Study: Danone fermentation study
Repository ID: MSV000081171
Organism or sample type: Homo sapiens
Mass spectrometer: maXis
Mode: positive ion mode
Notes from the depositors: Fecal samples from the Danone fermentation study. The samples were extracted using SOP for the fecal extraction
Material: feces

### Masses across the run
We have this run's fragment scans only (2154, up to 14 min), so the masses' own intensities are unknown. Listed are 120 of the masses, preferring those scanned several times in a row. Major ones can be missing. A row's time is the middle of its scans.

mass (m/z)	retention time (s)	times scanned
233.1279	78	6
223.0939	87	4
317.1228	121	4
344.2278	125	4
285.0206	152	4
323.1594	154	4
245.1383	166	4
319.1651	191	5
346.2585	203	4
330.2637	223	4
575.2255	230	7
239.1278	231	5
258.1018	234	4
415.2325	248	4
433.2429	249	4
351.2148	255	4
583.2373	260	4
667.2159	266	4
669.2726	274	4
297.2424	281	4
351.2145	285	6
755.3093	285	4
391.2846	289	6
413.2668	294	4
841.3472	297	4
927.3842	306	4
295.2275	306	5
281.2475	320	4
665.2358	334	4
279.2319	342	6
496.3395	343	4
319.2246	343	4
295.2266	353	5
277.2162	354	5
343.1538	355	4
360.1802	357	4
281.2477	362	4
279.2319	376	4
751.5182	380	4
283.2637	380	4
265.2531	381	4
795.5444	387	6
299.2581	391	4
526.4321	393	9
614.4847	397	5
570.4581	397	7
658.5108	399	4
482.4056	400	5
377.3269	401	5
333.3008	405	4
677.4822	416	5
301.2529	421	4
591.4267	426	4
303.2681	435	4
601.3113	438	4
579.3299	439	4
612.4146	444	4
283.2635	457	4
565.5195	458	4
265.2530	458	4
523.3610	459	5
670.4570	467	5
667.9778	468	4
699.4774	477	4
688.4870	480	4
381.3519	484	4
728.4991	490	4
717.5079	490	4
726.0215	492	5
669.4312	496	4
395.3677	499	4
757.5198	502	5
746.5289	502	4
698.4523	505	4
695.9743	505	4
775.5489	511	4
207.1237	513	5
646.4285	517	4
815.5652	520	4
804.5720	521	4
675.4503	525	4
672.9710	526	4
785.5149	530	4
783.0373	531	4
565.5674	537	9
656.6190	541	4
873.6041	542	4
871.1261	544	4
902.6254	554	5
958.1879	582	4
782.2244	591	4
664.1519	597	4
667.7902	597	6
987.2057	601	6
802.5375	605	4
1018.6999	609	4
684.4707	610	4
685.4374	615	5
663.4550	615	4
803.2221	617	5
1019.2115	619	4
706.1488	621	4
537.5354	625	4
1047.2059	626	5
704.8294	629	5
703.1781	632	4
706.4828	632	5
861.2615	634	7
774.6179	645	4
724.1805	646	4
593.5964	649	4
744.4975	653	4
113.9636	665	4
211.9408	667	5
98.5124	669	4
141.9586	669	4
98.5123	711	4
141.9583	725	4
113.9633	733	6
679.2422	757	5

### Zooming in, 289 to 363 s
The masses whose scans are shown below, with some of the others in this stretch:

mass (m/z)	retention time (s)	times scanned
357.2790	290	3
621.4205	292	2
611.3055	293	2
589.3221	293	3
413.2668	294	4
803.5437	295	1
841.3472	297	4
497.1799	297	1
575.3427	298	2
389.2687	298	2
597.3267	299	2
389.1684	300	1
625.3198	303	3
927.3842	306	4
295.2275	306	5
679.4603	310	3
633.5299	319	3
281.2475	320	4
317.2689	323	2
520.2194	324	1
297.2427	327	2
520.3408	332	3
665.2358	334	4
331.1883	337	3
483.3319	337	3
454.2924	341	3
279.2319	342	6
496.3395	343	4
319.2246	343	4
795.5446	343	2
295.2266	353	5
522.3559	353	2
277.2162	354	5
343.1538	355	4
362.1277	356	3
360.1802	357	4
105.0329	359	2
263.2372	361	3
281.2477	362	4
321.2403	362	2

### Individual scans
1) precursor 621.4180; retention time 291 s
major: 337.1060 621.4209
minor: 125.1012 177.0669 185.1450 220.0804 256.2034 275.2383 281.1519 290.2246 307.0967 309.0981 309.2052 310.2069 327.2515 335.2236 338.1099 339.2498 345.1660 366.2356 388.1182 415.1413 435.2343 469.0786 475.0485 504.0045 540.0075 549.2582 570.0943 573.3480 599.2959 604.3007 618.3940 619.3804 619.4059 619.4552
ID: Ion formula probably C30H62NaO11+. This ion alone may not settle the call.

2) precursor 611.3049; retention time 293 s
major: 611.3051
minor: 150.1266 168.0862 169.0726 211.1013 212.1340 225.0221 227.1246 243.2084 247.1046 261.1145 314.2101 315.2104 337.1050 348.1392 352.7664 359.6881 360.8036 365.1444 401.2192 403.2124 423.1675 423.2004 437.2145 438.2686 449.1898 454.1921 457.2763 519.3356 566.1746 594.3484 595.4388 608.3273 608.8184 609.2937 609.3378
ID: Composition C29H48NaO12+; not identified further. A better scan would help confirm this.

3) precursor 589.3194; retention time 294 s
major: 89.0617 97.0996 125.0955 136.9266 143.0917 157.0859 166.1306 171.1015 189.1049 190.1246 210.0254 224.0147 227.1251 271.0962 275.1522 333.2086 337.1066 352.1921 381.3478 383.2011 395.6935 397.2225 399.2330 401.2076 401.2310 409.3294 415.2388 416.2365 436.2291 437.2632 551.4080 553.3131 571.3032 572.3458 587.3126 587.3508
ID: Ion formula probably C29H49O12+. A better scan would help confirm this. Much of the strong signal is not assigned to this ion.

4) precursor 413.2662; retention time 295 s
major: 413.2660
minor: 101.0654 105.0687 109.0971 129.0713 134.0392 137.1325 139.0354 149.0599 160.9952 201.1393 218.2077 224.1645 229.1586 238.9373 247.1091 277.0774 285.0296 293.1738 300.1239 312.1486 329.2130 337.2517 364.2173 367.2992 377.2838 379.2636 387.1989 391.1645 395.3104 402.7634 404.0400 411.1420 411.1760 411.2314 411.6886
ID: Ion formula probably C24H38NaO4+.

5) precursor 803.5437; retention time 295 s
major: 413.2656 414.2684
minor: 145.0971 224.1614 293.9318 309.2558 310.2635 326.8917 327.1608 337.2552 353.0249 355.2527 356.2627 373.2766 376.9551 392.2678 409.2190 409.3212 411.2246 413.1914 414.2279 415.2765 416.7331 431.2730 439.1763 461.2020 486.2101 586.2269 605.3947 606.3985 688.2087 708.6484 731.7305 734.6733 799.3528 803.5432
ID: Composition C48H76NaO8+; not identified further. A better scan would help confirm this. (p = 0.97).
Annotated peaks:
  413.2656 C24H38NaO4+
  803.5432 precursor

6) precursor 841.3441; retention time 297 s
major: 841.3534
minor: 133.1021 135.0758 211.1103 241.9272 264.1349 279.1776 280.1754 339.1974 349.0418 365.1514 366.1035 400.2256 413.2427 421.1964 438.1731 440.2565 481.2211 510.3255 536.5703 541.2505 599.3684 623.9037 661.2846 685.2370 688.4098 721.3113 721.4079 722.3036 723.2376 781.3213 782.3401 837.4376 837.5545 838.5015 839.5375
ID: Ion formula probably C38H58NaO19+. A better scan would help confirm this. (p = 0.81).
Annotated peaks:
  133.1021 C10H13+
  211.1103 C13H16NaO+
  339.1974 C22H27O3+
  349.0418 C12H13O12+
  400.2256 C24H32O5+•
  413.2427 C27H34NaO2+
  481.2211 C26H34NaO7+
  661.2846 C32H46NaO13+ (C6H12O6 lost)
  685.2370 C31H41O17+
  721.3113 C36H49O15+
  722.3036 C32H50O18+•
  781.3213 C36H54NaO17+ (C2H4O2 lost)
  782.3401 C38H54O17+•
  841.3534 precursor

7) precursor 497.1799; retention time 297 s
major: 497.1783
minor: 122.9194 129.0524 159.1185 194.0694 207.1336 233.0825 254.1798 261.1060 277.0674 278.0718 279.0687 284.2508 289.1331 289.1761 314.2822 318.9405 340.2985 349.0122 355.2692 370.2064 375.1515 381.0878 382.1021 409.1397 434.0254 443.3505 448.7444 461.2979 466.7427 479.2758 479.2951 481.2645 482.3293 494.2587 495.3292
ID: Ion formula probably C25H30NaO9+. A better scan would help confirm this.

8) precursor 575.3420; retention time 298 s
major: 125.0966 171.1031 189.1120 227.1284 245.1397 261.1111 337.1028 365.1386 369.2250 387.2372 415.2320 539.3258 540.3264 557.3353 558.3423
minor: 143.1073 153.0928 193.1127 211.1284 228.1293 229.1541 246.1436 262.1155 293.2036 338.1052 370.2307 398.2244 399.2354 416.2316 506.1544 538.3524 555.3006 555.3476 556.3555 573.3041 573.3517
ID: Ion formula probably C29H51O11+.
Annotated peaks:
  125.0966 C8H13O+
  143.1073 C8H15O2+
  189.1120 C9H17O4+
  227.1284 C12H19O4+
  245.1397 C12H21O5+
  261.1111 C15H17O4+
  369.2250 C20H33O6+
  387.2372 C20H35O7+ (C9H16O4 lost)
  399.2354 C21H35O7+ (C8H16O4 lost)
  415.2320 C21H35O8+ (C8H16O3 lost)
  540.3264 C29H48O9+•
  557.3353 C29H49O10+ (H2O lost)
  558.3423 C29H50O10+•

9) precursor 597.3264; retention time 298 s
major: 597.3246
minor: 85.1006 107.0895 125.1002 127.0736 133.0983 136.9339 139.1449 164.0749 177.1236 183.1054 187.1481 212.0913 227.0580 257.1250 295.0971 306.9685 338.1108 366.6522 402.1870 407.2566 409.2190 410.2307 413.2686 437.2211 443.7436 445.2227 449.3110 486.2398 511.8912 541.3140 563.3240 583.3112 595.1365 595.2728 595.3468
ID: Composition C29H50NaO11+; not identified further. A better scan would help confirm this.

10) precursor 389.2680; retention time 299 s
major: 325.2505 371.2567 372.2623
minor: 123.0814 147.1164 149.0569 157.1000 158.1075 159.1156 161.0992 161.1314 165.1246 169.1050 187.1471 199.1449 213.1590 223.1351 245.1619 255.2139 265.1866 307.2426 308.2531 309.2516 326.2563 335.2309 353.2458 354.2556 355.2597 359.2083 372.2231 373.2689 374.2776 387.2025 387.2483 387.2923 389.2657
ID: Composition C24H37O4+; not identified further. A better scan would help confirm this. (p = 0.98).
Chance of each structure for C24H36O4 [M+H]+:
  3,12-Diketocholanic acid, CC(CCC(=O)O)C1CCC2C3CCC4CC(=O)CCC4(C)C3CC(=O)C12C 0.16
  9(11),(5beta)-Cholenic acid-3alpha-ol-12-one, CC(CCC(=O)O)C1CCC2C3CCC4CC(O)CCC4(C)C3=CC(=O)C12C 0.09
  3alpha-Hydroxy-12-oxo-5beta-chol-7-en-24-oic Acid, CC(CCC(=O)O)C1CCC2C3=CCC4CC(O)CCC4(C)C3CC(=O)C21C 0.04
  something else 0.71
Annotated peaks:
  147.1164 C11H15+
  187.1471 C14H19+
  307.2426 C23H31+
  325.2505 C23H33O+ (CH2O2 + H2O lost)
  353.2458 C24H33O2+ (2 H2O lost)
  371.2567 C24H35O3+ (H2O lost)
  389.2657 precursor

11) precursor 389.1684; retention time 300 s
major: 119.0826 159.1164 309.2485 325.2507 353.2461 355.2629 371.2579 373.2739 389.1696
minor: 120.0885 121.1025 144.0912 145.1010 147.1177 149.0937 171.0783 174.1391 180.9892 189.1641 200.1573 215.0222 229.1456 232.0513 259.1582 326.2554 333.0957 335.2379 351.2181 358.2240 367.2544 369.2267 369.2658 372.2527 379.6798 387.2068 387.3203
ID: Low-mass fragments fit 159.1164 C12H15+, 147.1177 C11H15+, 145.1010 C11H13+.

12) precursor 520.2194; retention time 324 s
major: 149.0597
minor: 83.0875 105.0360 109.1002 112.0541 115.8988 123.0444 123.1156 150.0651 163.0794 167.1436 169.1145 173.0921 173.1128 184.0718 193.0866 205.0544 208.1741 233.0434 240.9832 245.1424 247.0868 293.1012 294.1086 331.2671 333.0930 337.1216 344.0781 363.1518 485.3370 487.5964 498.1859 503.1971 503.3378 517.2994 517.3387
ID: Ion formula probably C27H30N5O6+. (p = 0.57).
Annotated peaks:
  149.0597 C9H9O2+
  184.0718 C7H10N3O3+
  193.0866 C11H13O3+
  293.1012 C15H17O6+
  294.1086 C13H16N3O5+
  337.1216 C24H17O2+ (C3H13N5O4 lost)
  344.0781 C18H10N5O3+ (C9H20O3 lost)

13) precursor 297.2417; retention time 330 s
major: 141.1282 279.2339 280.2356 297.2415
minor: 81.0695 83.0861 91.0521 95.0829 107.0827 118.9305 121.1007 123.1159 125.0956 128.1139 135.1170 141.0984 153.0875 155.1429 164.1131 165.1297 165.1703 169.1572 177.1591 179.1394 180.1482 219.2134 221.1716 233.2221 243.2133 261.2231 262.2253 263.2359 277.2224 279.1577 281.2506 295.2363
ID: Composition C18H33O3+; not identified further. (p = 0.99).
Annotated peaks:
  81.0695 C6H9+
  83.0861 C6H11+
  121.1007 C9H13+ (C9H20O3 lost)
  123.1159 C9H15+ (C9H18O3 lost)
  125.0956 C8H13O+ (C10H20O2 lost)
  135.1170 C10H15+ (C8H18O3 lost)
  141.1282 C9H17O+ (C9H16O2 lost)
  155.1429 C10H19O+ (C8H14O2 lost)
  261.2231 C18H29O+ (2 H2O lost)
  279.2339 C18H31O2+ (H2O lost)

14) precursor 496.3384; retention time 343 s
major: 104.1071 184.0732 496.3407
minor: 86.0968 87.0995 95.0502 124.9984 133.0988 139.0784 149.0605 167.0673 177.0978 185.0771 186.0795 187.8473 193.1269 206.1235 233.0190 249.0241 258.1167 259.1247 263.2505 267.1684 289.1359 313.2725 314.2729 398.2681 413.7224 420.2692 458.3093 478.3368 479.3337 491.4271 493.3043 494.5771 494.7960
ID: Fragments are those of a lysophosphatidylcholine. Mass fits LPC 16:0, C24H50NO7P, as [M+H]+.
Annotated peaks:
  86.0968 C5H12N+
  104.1071 C5H14NO+
  184.0732 C5H15NO4P+
  496.3407 precursor

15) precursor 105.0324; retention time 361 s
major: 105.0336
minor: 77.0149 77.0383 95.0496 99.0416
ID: Ion formula probably C7H5O+.

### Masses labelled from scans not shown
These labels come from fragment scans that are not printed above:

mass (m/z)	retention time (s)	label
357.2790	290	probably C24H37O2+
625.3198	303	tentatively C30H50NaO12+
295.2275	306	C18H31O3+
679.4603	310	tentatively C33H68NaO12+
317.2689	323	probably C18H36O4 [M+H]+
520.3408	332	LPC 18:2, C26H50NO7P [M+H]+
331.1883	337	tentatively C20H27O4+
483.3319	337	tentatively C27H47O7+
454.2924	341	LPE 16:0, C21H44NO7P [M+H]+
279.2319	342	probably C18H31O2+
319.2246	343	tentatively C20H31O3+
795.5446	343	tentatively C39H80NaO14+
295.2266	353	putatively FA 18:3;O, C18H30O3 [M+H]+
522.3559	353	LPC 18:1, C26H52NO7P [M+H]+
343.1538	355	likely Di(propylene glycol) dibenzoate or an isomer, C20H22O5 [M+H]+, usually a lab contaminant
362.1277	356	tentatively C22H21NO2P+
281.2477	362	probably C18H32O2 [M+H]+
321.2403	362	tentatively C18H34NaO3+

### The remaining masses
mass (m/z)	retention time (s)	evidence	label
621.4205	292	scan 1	tentatively C30H62NaO11+
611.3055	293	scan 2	probably C29H48NaO12+
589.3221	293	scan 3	tentatively C29H49O12+ (the spectrum may be mixed)
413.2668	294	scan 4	tentatively C24H38NaO4+
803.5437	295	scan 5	probably C48H76NaO8+
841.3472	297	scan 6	tentatively C38H58NaO19+
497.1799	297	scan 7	tentatively C25H30NaO9+
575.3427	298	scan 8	tentatively C29H51O11+
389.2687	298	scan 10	probably C24H37O4+
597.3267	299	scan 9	probably C29H50NaO11+
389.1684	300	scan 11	not assigned
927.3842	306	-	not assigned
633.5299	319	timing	probably [2M+H]+ of the molecule that gives 317.2689 (C18H36O4)
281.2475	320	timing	probably [M+H-2H2O]+ of the molecule that gives 317.2689 (C18H36O4)
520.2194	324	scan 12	tentatively C27H30N5O6+
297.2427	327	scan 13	C18H33O3+
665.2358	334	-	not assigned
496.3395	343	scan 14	LPC 16:0, C24H50NO7P [M+H]+
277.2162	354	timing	probably [M+H-H2O]+ of the molecule that gives 295.2266 (putatively FA 18:3;O)
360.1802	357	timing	probably [M+NH4]+ of the molecule that gives 343.1538 (likely Di(propylene glycol) dibenzoate or an isomer), usually a lab contaminant
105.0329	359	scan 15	tentatively C7H5O+
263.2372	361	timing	probably [M+H-H2O]+ of the molecule that gives 281.2477 (C18H32O2)

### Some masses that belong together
- At 323 s, 3 masses probably come from one molecule, C18H36O4: 317.2689 [M+H]+, 281.2475 [M+H-2H2O]+ and 633.5299 [2M+H]+.
- At 353 s, 2 masses probably come from one molecule, putatively FA 18:3;O (C18H30O3): 295.2266 [M+H]+ and 277.2162 [M+H-H2O]+.
- At 355 s, 2 masses probably come from one molecule, likely Di(propylene glycol) dibenzoate or an isomer (C20H22O5), usually a lab contaminant: 343.1538 [M+H]+ and 360.1802 [M+NH4]+.
- At 362 s, 2 masses probably come from one molecule, C18H32O2: 281.2477 [M+H]+ and 263.2372 [M+H-H2O]+.